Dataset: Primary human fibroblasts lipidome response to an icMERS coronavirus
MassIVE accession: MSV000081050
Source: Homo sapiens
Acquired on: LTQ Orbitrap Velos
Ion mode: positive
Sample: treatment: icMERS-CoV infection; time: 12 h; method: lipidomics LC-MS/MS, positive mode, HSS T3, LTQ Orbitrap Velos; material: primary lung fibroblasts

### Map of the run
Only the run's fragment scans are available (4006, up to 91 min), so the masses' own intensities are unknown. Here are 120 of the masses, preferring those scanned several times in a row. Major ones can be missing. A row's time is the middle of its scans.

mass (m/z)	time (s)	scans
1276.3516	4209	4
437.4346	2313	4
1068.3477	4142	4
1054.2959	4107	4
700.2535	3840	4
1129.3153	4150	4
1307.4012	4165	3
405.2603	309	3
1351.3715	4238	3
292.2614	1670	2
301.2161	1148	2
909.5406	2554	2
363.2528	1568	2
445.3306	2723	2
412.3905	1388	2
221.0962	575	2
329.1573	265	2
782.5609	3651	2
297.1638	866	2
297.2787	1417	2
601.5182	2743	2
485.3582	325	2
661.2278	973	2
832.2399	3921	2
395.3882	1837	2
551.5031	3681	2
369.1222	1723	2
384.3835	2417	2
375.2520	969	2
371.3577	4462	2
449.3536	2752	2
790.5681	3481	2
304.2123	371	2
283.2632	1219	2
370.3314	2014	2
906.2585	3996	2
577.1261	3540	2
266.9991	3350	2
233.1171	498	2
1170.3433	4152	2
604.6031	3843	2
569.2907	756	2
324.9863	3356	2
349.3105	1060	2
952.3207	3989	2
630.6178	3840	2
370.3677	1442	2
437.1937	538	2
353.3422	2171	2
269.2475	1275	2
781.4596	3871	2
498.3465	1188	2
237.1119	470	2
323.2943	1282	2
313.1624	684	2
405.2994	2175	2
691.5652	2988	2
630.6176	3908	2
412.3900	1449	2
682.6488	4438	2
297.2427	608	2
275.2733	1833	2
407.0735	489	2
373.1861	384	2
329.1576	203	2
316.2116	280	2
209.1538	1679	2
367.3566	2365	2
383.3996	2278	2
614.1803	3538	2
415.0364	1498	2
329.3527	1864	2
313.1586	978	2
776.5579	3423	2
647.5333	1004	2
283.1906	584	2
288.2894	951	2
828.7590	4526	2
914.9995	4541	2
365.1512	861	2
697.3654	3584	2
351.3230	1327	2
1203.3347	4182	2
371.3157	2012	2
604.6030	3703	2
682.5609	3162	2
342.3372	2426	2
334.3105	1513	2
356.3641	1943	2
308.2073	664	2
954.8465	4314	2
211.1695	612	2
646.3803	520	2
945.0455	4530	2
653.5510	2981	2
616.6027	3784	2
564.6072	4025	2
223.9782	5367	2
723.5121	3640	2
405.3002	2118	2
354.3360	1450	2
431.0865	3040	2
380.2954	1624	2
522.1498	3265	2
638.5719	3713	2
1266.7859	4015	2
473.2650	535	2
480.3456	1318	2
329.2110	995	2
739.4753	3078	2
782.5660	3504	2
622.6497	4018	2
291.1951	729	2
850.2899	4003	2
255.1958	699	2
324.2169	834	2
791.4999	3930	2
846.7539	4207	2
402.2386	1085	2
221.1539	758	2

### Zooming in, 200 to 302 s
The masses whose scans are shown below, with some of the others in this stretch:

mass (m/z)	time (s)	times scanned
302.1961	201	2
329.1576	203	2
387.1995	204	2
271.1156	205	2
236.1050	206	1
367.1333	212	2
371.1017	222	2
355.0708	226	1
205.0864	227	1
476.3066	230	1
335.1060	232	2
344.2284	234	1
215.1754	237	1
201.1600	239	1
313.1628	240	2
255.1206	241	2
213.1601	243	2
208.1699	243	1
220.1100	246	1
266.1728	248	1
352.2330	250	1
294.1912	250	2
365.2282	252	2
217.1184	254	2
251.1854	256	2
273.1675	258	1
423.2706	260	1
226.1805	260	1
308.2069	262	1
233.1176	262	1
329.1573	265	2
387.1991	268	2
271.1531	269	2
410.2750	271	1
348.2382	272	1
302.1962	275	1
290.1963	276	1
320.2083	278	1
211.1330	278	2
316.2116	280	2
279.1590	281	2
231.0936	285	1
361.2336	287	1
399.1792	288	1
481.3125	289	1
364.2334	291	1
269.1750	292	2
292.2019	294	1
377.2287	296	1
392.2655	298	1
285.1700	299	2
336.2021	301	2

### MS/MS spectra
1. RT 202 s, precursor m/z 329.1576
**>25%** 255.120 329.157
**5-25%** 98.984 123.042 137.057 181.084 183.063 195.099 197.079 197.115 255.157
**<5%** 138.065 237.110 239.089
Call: Best ion formula, uncertain: C14H26NaO7+. A better scan would help confirm this. Confidence 0.70.
Annotated peaks:
m/z 329.157 C14H26NaO7+ (precursor)
m/z 255.157 C12H24NaO4+ (C2H2O3 lost)
m/z 255.120 C11H20NaO5+ (C3H6O2 lost)
m/z 239.089 C10H16NaO5+ (C4H10O2 lost)
m/z 237.110 C11H18NaO4+ (C3H8O3 lost)
m/z 197.115 C9H18NaO3+
m/z 197.079 C8H14NaO4+
m/z 195.099 C9H16NaO3+
m/z 183.063 C7H12NaO4+
m/z 181.084 C8H14NaO3+
m/z 137.057 C6H10NaO2+
m/z 123.042 C5H8NaO2+

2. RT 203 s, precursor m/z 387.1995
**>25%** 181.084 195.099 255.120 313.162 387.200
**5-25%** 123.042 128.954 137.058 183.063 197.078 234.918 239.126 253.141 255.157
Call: Likely formula C17H32O8 ([M+Na]+, ion C17H32NaO8+). Confidence 0.84.
Annotated peaks:
m/z 387.200 C17H32NaO8+ (precursor)
m/z 313.162 C14H26NaO6+ (C3H6O2 lost)
m/z 255.157 C12H24NaO4+
m/z 255.120 C11H20NaO5+
m/z 253.141 C12H22NaO4+
m/z 239.126 C11H20NaO4+
m/z 197.078 C8H14NaO4+
m/z 195.099 C9H16NaO3+
m/z 183.063 C7H12NaO4+
m/z 181.084 C8H14NaO3+
m/z 137.058 C6H10NaO2+
m/z 123.042 C5H8NaO2+

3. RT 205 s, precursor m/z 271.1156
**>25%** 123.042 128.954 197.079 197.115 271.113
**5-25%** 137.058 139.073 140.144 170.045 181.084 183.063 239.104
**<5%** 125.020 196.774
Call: Mass differences fit C2H2O3 to 197.115, C5H8O4 to 139.073.

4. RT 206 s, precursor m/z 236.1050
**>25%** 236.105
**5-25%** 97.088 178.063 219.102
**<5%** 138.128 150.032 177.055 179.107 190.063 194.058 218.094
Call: Tentative formulas, best first: C14H15NNaO+ 0.09.

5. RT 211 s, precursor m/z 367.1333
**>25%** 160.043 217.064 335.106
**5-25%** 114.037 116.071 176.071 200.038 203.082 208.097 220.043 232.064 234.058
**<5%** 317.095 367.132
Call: [M+H]+ of C17H22N2O5S, probably COC(=O)C(NC(=O)Cc1ccccc1)C1NC(C(=O)O)C(C)(C)S1. Confidence 0.72.
Ranked candidates for C17H22N2O5S [M+H]+:
COC(=O)C(NC(=O)Cc1ccccc1)C1NC(C(=O)O)C(C)(C)S1 0.72
not listed 0.28
Annotated peaks:
m/z 367.132 C17H23N2O5S+ (precursor)
m/z 335.106 C16H19N2O4S+ (CH4O lost)
m/z 317.095 C16H17N2O3S+
m/z 234.058 C12H12NO2S+
m/z 232.064 C9H14NO4S+ (piece *C(C(=O)OC)C1NC(C(=O)O)C(C)(C)S1)
m/z 220.043 C11H10NO2S+
m/z 208.097 C11H14NO3+ (piece *C(NC(=O)Cc1ccccc1)C(=O)OC)
m/z 203.082 C11H11N2O2+
m/z 200.038 C8H10NO3S+
m/z 176.071 C10H10NO2+
m/z 160.043 C6H10NO2S+ (piece *C1NC(C(=O)O)C(C)(C)S1)
m/z 116.071 C5H10NO2+
m/z 114.037 C5H8NS+

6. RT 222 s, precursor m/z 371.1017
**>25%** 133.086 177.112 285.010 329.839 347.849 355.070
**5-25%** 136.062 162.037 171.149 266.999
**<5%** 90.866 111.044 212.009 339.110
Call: Reads as siloxane background ion. A better scan would help confirm this. Confidence 0.93.

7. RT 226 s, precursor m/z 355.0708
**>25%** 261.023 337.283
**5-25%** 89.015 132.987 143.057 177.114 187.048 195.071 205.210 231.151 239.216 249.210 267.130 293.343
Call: Reads as siloxane background ion. A better scan would help confirm this. Confidence 0.93.

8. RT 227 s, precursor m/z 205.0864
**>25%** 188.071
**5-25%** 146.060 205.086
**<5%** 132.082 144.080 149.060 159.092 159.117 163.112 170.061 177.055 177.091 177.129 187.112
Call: Best ion formula, uncertain: C12H13O3+. This spectrum alone may not be enough to confirm it. Much of the strong signal is not assigned to this ion.

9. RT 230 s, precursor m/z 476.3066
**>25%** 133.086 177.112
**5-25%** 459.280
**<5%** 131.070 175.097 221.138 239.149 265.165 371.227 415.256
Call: [M+NH4]+ of C20H42O11, probably decaethylene glycol, OCCOCCOCCOCCOCCOCCOCCOCCOCCOCCO. Confidence 0.87. Likely class: Organooxygen compounds.
Ranked candidates for C20H42O11 [M+NH4]+:
decaethylene glycol, OCCOCCOCCOCCOCCOCCOCCOCCOCCOCCO 0.87
not listed 0.13
Annotated peaks:
m/z 459.280 C20H43O11+ (NH3 lost)
m/z 221.138 C10H21O5+ (piece *CCOCCOCCOCCOCCO)
m/z 177.112 C8H17O4+ (piece *CCOCCOCCOCCO)
m/z 133.086 C6H13O3+ (piece *CCOCCOCCO)

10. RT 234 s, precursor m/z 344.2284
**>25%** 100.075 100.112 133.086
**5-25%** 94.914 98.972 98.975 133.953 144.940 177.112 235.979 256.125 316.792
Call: Best ion formula, uncertain: C14H34NO8+. Confidence 0.88.
Annotated peaks:
m/z 177.112 C8H17O4+
m/z 133.086 C6H13O3+

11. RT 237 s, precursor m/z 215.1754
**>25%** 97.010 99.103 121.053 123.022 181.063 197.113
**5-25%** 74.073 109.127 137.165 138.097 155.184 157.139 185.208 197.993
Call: The ion is C11H23N2O2+. A better scan would help confirm this. Much of the strong signal is not assigned to this ion.

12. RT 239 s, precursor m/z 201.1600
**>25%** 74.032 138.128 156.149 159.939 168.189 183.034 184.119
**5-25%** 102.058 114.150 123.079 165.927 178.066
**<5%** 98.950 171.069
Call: Low-mass fragments fit 138.128 C9H16N+.

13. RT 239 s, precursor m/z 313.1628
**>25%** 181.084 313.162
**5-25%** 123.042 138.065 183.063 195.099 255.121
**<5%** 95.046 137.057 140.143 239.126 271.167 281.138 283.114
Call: Likely formula C14H26O6 ([M+Na]+, ion C14H26NaO6+). Confidence 0.88.
Annotated peaks:
m/z 313.162 C14H26NaO6+ (precursor)
m/z 255.121 C11H20NaO5+ (C3H6O lost)
m/z 195.099 C9H16NaO3+
m/z 183.063 C7H12NaO4+
m/z 181.084 C8H14NaO3+
m/z 123.042 C5H8NaO2+

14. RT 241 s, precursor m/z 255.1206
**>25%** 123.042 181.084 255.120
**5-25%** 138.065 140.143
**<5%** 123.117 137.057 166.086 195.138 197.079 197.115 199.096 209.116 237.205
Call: Best ion formula, uncertain: C11H20NaO5+. Confidence 0.65.
Annotated peaks:
m/z 255.120 C11H20NaO5+ (precursor)
m/z 181.084 C8H14NaO3+ (C3H6O2 lost)
m/z 137.057 C6H10NaO2+
m/z 123.042 C5H8NaO2+

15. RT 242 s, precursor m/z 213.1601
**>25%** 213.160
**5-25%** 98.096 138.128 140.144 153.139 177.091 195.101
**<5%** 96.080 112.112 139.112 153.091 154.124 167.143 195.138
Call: Best ion formula, uncertain: C11H21N2O2+. Confidence 0.73.
Annotated peaks:
m/z 213.160 C11H21N2O2+ (precursor)
m/z 153.139 C9H17N2+ (C2H4O2 lost)
m/z 153.091 C9H13O2+ (C2H8N2 lost)
m/z 140.144 C9H18N+ (C2H3NO2 lost)
m/z 139.112 C9H15O+ (C2H6N2O lost)
m/z 138.128 C9H16N+ (C2H5NO2 lost)
m/z 112.112 C7H14N+
m/z 98.096 C6H12N+
m/z 96.080 C6H10N+

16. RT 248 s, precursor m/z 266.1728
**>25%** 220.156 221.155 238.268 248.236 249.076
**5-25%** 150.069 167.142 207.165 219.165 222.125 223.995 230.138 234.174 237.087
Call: The ion is C13H25NNaO3+. Another ion of the same compound would help confirm this. Much of the strong signal is not assigned to this ion.

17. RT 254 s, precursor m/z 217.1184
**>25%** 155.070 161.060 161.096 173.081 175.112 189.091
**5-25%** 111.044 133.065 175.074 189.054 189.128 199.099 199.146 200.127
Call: Low-mass fragments fit 155.070 C8H11O3+, 111.044 C6H7O2+.

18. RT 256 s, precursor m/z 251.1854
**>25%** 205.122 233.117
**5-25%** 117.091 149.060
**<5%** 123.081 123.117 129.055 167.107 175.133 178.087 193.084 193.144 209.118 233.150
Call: Best ion formula, uncertain: C12H27O5+. Much of the strong signal is not assigned to this ion.

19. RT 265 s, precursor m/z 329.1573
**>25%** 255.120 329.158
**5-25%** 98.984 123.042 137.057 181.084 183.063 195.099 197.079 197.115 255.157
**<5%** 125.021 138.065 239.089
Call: Mass differences fit C2H2O3 to 255.157, C5H8O4 to 197.115. Tentative formulas, best first: C14H26NaO7+ 0.15.

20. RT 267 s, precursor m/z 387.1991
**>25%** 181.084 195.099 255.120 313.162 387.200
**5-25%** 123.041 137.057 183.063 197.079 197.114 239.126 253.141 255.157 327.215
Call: Likely formula C17H32O8 ([M+Na]+, ion C17H32NaO8+). Confidence 0.86.
Annotated peaks:
m/z 387.200 C17H32NaO8+ (precursor)
m/z 313.162 C14H26NaO6+ (C3H6O2 lost)
m/z 255.157 C12H24NaO4+
m/z 255.120 C11H20NaO5+
m/z 253.141 C12H22NaO4+
m/z 239.126 C11H20NaO4+
m/z 197.114 C9H18NaO3+
m/z 197.079 C8H14NaO4+
m/z 195.099 C9H16NaO3+
m/z 183.063 C7H12NaO4+
m/z 181.084 C8H14NaO3+
m/z 137.057 C6H10NaO2+
m/z 123.041 C5H8NaO2+

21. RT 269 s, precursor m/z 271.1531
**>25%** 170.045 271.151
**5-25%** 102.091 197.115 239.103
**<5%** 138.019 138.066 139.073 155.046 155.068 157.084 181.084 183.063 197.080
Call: Low-mass fragments fit 102.091 C5H12NO+.

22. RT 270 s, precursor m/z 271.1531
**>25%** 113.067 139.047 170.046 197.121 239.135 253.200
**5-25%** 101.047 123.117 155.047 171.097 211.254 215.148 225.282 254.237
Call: Low-mass fragments fit 123.117 C9H15+.

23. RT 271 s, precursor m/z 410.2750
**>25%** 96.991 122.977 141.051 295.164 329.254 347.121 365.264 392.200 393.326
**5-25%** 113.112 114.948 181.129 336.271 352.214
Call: Unknown.

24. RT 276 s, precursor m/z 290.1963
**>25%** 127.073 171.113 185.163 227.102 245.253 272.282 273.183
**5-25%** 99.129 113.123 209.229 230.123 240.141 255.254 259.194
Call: Best ion formula, uncertain: C14H28NO5+. A better scan would help confirm this. Much of the strong signal is not assigned to this ion.

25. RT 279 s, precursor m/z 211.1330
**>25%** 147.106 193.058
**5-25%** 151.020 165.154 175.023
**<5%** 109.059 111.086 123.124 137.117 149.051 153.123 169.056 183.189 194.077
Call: The ion is C12H19O3+. A better scan would help confirm this. Much of the strong signal is not assigned to this ion.

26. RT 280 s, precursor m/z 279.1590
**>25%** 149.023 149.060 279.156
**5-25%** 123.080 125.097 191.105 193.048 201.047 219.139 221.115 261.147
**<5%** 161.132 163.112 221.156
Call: Likely formula C16H22O4 ([M+H]+, ion C16H23O4+). Confidence 0.86. Likely class: Benzene and substituted derivatives.
Annotated peaks:
m/z 279.156 C16H23O4+ (precursor)
m/z 163.112 C11H15O+
m/z 161.132 C12H17+
m/z 149.060 C9H9O2+
m/z 149.023 C8H5O3+
m/z 125.097 C8H13O+
m/z 123.080 C8H11O+

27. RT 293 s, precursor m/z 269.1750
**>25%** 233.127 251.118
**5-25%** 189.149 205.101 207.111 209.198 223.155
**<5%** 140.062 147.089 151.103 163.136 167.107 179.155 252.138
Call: The ion is C15H25O4+. A better scan would help confirm this. Much of the strong signal is not assigned to this ion.

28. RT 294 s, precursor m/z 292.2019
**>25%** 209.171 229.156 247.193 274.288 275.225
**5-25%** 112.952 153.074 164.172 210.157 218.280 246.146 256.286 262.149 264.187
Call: Best ion formula, uncertain: C16H26N3O2+. A better scan would help confirm this. Much of the strong signal is not assigned to this ion.

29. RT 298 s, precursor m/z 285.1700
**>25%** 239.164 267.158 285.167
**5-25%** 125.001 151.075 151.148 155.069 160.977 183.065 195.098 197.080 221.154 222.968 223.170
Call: Mass differences fit CH2O2 to 239.164, CH2O2 + H2O to 221.154. Tentative formulas, best first: C15H25O5+ 0.94. Top candidate: [M+H]+ of C15H24O5. If C15H25O5+: peaks explained: 267.158 C15H23O4+, 239.164 C14H23O3+, 221.154 C14H21O2+, 197.080 C10H13O4+, 183.065 C9H11O4+, 151.148 C11H19+, 151.075 C9H11O2+.

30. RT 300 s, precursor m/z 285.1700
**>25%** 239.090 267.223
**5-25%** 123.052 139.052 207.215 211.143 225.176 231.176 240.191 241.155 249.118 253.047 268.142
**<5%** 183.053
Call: The ion is C15H25O5+. A better scan would help confirm this. Much of the strong signal is not assigned to this ion.

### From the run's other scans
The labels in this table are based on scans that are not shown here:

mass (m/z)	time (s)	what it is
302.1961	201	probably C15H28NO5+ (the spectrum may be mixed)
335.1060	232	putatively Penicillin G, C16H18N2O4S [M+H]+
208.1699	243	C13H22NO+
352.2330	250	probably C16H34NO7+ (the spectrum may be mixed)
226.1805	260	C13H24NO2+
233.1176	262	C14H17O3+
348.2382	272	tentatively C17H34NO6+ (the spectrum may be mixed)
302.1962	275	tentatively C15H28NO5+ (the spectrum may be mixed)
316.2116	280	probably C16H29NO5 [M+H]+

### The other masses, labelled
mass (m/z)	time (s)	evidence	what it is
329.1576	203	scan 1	tentatively C14H26NaO7+
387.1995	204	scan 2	probably C17H32O8 [M+Na]+
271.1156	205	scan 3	unknown
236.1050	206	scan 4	unknown
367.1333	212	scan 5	likely COC(=O)C(NC(=O)Cc1ccccc1)C1NC(C(=O)O)C(C)(C)S1, C17H22N2O5S [M+H]+
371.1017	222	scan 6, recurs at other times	probably a siloxane background ion (perhaps background, or a peak's tail)
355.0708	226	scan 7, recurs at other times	probably a siloxane background ion (perhaps background, or a peak's tail)
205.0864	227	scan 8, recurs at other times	tentatively C12H13O3+ (the spectrum may be mixed) (perhaps background, or a peak's tail)
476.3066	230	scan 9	likely decaethylene glycol, C20H42O11 [M+NH4]+, usually a lab contaminant
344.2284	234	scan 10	tentatively C14H34NO8+
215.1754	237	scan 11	probably C11H23N2O2+ (the spectrum may be mixed)
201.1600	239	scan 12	unknown
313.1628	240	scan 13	probably C14H26O6 [M+Na]+
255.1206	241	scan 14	tentatively C11H20NaO5+
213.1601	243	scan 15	tentatively C11H21N2O2+
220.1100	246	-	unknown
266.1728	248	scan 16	probably C13H25NNaO3+ (the spectrum may be mixed)
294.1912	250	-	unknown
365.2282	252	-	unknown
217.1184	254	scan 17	unknown
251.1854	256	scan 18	tentatively C12H27O5+ (the spectrum may be mixed)
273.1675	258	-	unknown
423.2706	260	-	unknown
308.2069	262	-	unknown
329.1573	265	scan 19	unknown
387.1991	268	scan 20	probably C17H32O8 [M+Na]+
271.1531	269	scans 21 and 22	unknown
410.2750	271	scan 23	unknown
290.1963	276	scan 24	tentatively C14H28NO5+ (the spectrum may be mixed)
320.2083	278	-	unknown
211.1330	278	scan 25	probably C12H19O3+ (the spectrum may be mixed)
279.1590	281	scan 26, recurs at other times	probably C16H22O4 [M+H]+ (perhaps background, or a peak's tail)
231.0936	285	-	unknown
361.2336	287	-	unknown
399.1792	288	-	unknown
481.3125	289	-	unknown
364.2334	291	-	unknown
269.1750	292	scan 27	probably C15H25O4+ (the spectrum may be mixed)
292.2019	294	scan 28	tentatively C16H26N3O2+ (the spectrum may be mixed)
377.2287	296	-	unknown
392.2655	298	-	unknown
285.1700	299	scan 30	probably C15H25O5+ (the spectrum may be mixed)
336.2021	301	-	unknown